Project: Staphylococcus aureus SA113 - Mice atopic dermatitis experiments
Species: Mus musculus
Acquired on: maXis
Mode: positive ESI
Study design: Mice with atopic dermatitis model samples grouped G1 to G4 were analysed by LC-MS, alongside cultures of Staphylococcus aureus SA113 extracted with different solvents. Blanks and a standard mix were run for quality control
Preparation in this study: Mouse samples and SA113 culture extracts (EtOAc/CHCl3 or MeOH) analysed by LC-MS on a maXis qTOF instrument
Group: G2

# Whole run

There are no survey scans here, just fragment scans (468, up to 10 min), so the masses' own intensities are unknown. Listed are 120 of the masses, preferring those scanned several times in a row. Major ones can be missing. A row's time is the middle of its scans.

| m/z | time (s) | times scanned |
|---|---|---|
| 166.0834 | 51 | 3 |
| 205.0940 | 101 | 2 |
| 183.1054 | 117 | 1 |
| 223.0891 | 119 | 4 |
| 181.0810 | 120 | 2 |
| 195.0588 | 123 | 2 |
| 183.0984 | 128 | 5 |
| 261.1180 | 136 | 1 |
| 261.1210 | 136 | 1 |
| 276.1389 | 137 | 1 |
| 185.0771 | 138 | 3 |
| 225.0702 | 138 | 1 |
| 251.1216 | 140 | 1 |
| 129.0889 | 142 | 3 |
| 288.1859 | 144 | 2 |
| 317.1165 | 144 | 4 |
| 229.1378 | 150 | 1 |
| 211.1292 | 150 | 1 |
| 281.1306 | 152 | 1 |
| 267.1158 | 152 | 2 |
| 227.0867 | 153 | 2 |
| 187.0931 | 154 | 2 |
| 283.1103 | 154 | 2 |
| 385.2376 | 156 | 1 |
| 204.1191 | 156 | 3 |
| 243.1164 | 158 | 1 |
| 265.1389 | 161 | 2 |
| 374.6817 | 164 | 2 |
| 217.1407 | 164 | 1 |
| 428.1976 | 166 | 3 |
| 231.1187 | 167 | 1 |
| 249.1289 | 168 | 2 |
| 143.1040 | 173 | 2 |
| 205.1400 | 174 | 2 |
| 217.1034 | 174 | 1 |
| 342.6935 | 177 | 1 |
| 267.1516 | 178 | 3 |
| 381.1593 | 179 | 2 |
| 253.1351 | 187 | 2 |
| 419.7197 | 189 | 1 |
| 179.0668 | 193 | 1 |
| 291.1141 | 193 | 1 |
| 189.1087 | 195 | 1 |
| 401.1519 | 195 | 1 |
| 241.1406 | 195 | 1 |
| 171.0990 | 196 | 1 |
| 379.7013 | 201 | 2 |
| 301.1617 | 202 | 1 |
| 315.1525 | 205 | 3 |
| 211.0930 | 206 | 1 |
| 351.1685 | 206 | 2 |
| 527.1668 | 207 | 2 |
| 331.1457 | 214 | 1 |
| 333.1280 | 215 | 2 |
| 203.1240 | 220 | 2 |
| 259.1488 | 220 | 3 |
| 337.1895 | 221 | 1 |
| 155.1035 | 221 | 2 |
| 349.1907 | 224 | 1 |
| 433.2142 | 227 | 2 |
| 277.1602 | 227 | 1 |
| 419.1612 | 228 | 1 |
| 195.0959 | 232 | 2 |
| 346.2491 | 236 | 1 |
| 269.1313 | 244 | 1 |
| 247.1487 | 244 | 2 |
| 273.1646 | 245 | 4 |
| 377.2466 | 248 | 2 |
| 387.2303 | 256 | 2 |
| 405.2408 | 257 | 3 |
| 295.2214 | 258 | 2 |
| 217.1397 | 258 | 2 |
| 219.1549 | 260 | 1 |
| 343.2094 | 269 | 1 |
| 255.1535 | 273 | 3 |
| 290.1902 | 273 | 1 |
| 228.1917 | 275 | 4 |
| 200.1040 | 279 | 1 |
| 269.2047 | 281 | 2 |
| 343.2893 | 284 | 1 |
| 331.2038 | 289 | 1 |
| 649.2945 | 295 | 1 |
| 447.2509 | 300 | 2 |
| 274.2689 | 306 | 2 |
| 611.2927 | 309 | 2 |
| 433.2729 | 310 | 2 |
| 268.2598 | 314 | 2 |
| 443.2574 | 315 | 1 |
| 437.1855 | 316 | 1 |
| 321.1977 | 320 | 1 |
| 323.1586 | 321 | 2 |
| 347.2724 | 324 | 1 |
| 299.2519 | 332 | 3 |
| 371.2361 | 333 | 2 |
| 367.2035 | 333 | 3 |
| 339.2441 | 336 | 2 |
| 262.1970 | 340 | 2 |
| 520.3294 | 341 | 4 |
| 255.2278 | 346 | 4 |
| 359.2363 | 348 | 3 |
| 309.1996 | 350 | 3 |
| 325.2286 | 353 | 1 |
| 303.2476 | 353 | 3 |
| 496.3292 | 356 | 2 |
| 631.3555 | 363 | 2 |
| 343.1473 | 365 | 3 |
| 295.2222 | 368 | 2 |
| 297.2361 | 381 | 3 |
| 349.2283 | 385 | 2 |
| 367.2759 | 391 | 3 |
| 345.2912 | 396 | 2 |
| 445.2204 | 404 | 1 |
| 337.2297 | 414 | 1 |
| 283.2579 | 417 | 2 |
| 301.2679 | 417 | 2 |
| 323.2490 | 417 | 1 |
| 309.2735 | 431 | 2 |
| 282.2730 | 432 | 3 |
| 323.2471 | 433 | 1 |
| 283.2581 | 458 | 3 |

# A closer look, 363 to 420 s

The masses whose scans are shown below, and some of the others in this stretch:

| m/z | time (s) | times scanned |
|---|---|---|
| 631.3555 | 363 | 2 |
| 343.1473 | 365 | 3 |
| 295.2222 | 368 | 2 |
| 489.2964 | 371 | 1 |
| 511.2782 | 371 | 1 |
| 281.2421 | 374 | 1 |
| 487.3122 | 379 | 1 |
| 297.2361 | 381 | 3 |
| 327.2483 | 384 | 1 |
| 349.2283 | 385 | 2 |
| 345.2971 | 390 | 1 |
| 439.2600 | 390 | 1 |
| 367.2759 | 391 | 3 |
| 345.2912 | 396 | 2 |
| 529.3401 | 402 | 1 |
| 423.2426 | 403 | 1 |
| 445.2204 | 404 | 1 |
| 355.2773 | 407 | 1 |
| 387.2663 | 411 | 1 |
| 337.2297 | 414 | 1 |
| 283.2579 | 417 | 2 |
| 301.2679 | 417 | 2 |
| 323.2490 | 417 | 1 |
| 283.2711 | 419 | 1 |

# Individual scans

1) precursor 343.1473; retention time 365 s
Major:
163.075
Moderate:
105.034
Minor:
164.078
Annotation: Tentatively Di(propylene glycol) dibenzoate, CC(COCC(C)OC(=O)c1ccccc1)OC(=O)c1ccccc1 (C20H22O5, [M+H]+). Confidence 0.61. Class: Benzene and substituted derivatives.
Ranked candidates for C20H22O5 [M+H]+: Di(propylene glycol) dibenzoate, CC(COCC(C)OC(=O)c1ccccc1)OC(=O)c1ccccc1, p=0.61; 2-(2-benzoyloxypropoxy)propyl benzoate, CC(COC(=O)c1ccccc1)OCC(C)OC(=O)c1ccccc1, p=0.11; 3-(3-benzoyloxypropoxy)propyl benzoate, O=C(OCCCOCCCOC(=O)c1ccccc1)c1ccccc1, p=0.10; 2-(1-benzoyloxypropan-2-yloxy)propyl benzoate, CC(COC(=O)c1ccccc1)OC(C)COC(=O)c1ccccc1, p=0.09; other, p=0.09

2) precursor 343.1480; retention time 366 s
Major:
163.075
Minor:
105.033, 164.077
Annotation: Fragment formulas: 163.075 C10H11O2+, 105.033 C7H5O+. Tentatively Di(propylene glycol) dibenzoate, CC(COCC(C)OC(=O)c1ccccc1)OC(=O)c1ccccc1 (C20H22O5, [M+H]+). Confidence 0.61. Class: Benzene and substituted derivatives.
Ranked candidates for C20H22O5 [M+H]+: Di(propylene glycol) dibenzoate, CC(COCC(C)OC(=O)c1ccccc1)OC(=O)c1ccccc1, p=0.61; 2-(2-benzoyloxypropoxy)propyl benzoate, CC(COC(=O)c1ccccc1)OCC(C)OC(=O)c1ccccc1, p=0.11; 3-(3-benzoyloxypropoxy)propyl benzoate, O=C(OCCCOCCCOC(=O)c1ccccc1)c1ccccc1, p=0.10; 2-(1-benzoyloxypropan-2-yloxy)propyl benzoate, CC(COC(=O)c1ccccc1)OC(C)COC(=O)c1ccccc1, p=0.09; other, p=0.09

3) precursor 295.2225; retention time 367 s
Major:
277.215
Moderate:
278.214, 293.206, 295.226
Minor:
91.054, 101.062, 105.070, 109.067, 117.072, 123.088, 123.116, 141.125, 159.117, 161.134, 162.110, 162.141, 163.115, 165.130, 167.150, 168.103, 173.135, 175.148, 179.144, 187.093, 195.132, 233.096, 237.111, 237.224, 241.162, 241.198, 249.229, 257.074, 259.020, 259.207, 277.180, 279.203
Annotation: Ion formula probably C18H31O3+. Confidence 0.53.

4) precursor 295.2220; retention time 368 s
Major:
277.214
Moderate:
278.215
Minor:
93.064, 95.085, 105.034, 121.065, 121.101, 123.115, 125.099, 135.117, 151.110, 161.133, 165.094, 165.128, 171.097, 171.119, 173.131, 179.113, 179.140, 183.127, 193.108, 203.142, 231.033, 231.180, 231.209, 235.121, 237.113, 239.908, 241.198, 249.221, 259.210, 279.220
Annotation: C18H31O3+; most likely C18H30O3 as [M+H]+. No structure assigned. This scan alone may not settle the call. Confidence 0.87.

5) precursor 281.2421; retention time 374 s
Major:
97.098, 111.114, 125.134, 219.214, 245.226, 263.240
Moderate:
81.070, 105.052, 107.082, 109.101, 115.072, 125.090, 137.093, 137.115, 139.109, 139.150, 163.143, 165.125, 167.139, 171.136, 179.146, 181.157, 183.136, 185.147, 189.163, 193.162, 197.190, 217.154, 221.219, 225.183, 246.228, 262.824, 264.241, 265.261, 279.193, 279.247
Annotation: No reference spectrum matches. No confident formula. Precursor loses C4H8 to 225.183. Fragments with one fitting formula: 163.143 C7H19N2O2+, 81.070 C6H9+.

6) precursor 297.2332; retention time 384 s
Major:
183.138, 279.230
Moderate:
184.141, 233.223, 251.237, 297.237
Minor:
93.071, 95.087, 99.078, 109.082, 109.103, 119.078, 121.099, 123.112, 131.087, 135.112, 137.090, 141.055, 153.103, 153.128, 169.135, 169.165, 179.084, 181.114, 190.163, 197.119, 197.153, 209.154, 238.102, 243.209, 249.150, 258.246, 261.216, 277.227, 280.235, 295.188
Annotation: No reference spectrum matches. No confident formula. Fragments with one fitting formula: 135.112 C5H15N2O2+, 95.087 C7H11+, 93.071 C7H9+.

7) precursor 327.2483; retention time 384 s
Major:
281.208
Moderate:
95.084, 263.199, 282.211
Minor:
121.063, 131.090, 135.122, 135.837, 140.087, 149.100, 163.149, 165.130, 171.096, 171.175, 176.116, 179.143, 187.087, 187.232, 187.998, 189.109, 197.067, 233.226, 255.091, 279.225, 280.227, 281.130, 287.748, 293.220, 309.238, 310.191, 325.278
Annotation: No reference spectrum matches. No confident formula. Precursor loses C2H6O to 281.208. Fragments with one fitting formula: 163.149 C12H19+.

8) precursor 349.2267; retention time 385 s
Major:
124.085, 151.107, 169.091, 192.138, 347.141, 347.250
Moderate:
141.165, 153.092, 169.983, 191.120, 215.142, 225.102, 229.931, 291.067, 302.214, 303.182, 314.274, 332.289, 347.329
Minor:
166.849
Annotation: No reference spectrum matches. No confident formula. Fragments with one fitting formula: 151.107 C5H15N2O3+, 141.165 C10H21+.

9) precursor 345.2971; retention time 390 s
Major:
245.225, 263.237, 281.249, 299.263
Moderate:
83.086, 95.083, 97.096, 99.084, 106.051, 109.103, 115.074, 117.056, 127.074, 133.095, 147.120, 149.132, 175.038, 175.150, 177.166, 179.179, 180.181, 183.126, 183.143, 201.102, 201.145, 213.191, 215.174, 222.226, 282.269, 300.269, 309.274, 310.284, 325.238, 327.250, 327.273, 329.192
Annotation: Ion formula probably C20H41O4+.

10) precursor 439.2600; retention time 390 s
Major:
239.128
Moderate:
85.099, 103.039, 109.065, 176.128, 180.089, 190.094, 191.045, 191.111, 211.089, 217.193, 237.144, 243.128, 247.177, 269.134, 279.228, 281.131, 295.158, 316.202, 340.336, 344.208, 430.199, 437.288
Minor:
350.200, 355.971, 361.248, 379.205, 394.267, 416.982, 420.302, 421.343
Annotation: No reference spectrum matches. Tentative formulas, best first: C23H39N2O4S+ 0.16. Fragments with one fitting formula: 103.039 C4H7O3+.

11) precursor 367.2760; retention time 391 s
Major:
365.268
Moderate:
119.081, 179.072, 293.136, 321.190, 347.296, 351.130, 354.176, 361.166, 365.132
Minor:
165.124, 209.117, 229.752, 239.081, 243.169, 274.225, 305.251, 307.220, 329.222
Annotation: Ion formula probably C20H40NaO4+. Another ion of the same compound would help confirm this.

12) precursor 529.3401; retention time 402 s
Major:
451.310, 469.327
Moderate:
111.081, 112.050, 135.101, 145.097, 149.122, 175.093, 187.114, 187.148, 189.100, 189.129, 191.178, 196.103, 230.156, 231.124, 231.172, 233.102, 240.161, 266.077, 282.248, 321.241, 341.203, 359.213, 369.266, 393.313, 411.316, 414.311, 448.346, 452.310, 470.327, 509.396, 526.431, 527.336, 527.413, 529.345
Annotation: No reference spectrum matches. No confident formula. Precursor loses C2H4O2 to 469.327. Fragments with one fitting formula: 135.101 C6H15O3+.

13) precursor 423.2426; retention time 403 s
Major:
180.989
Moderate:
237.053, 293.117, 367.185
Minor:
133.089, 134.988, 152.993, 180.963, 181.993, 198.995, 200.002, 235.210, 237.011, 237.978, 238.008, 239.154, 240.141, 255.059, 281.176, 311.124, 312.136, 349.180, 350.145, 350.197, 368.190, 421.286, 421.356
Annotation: Likely dibutyl 2-dibutoxyphosphorylbutanedioate, CCCCOC(=O)CC(C(=O)OCCCC)P(=O)(OCCCC)OCCCC (C20H39O7P, [M+H]+). Confidence 0.73.
Ranked candidates for C20H39O7P [M+H]+: dibutyl 2-dibutoxyphosphorylbutanedioate, CCCCOC(=O)CC(C(=O)OCCCC)P(=O)(OCCCC)OCCCC, p=0.73; other, p=0.27

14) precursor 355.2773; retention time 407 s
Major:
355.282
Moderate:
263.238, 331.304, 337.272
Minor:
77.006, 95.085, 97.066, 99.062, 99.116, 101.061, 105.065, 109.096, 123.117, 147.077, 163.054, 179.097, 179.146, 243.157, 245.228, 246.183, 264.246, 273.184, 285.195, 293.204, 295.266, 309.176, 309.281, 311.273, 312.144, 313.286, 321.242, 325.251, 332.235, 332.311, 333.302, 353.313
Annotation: Ion formula probably C19H40NaO4+. Another ion of the same compound would help confirm this.

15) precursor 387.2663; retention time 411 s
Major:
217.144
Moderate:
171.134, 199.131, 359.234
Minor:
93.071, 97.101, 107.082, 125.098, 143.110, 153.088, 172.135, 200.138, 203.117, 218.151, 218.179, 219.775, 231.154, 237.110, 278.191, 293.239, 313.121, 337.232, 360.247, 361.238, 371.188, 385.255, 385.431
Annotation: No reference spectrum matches. No confident formula. Fragments with one fitting formula: 125.098 C8H13O+, 97.101 C7H13+, 93.071 C7H9+.

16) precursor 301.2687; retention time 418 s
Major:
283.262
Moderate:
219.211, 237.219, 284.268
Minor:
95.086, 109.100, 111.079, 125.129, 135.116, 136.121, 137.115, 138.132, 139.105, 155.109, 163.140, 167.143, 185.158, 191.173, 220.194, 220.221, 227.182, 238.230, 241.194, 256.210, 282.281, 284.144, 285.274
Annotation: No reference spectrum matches. No confident formula. Precursor loses H2O to 283.262. Fragments with one fitting formula: 95.086 C7H11+.

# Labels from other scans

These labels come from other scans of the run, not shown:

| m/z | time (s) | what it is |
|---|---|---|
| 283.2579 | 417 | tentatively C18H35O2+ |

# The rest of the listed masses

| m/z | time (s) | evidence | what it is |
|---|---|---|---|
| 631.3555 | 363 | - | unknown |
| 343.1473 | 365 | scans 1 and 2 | tentatively Di(propylene glycol) dibenzoate, C20H22O5 [M+H]+, usually a lab contaminant |
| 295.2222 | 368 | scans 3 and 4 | probably C18H30O3 [M+H]+ |
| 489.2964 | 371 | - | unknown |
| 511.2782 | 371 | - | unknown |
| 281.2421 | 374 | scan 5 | unknown |
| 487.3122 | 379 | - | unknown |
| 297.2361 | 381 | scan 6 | unknown |
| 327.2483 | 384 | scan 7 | unknown |
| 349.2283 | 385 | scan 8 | unknown |
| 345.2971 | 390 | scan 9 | tentatively C20H41O4+ |
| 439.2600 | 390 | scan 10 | unknown |
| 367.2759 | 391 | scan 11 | tentatively C20H40NaO4+ |
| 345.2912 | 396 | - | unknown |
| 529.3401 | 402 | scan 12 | unknown |
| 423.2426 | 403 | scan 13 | likely dibutyl 2-dibutoxyphosphorylbutanedioate, C20H39O7P [M+H]+, usually a lab contaminant |
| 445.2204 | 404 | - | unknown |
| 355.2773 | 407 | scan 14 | tentatively C19H40NaO4+ |
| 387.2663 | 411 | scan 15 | unknown |
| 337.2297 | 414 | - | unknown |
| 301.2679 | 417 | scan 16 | unknown |
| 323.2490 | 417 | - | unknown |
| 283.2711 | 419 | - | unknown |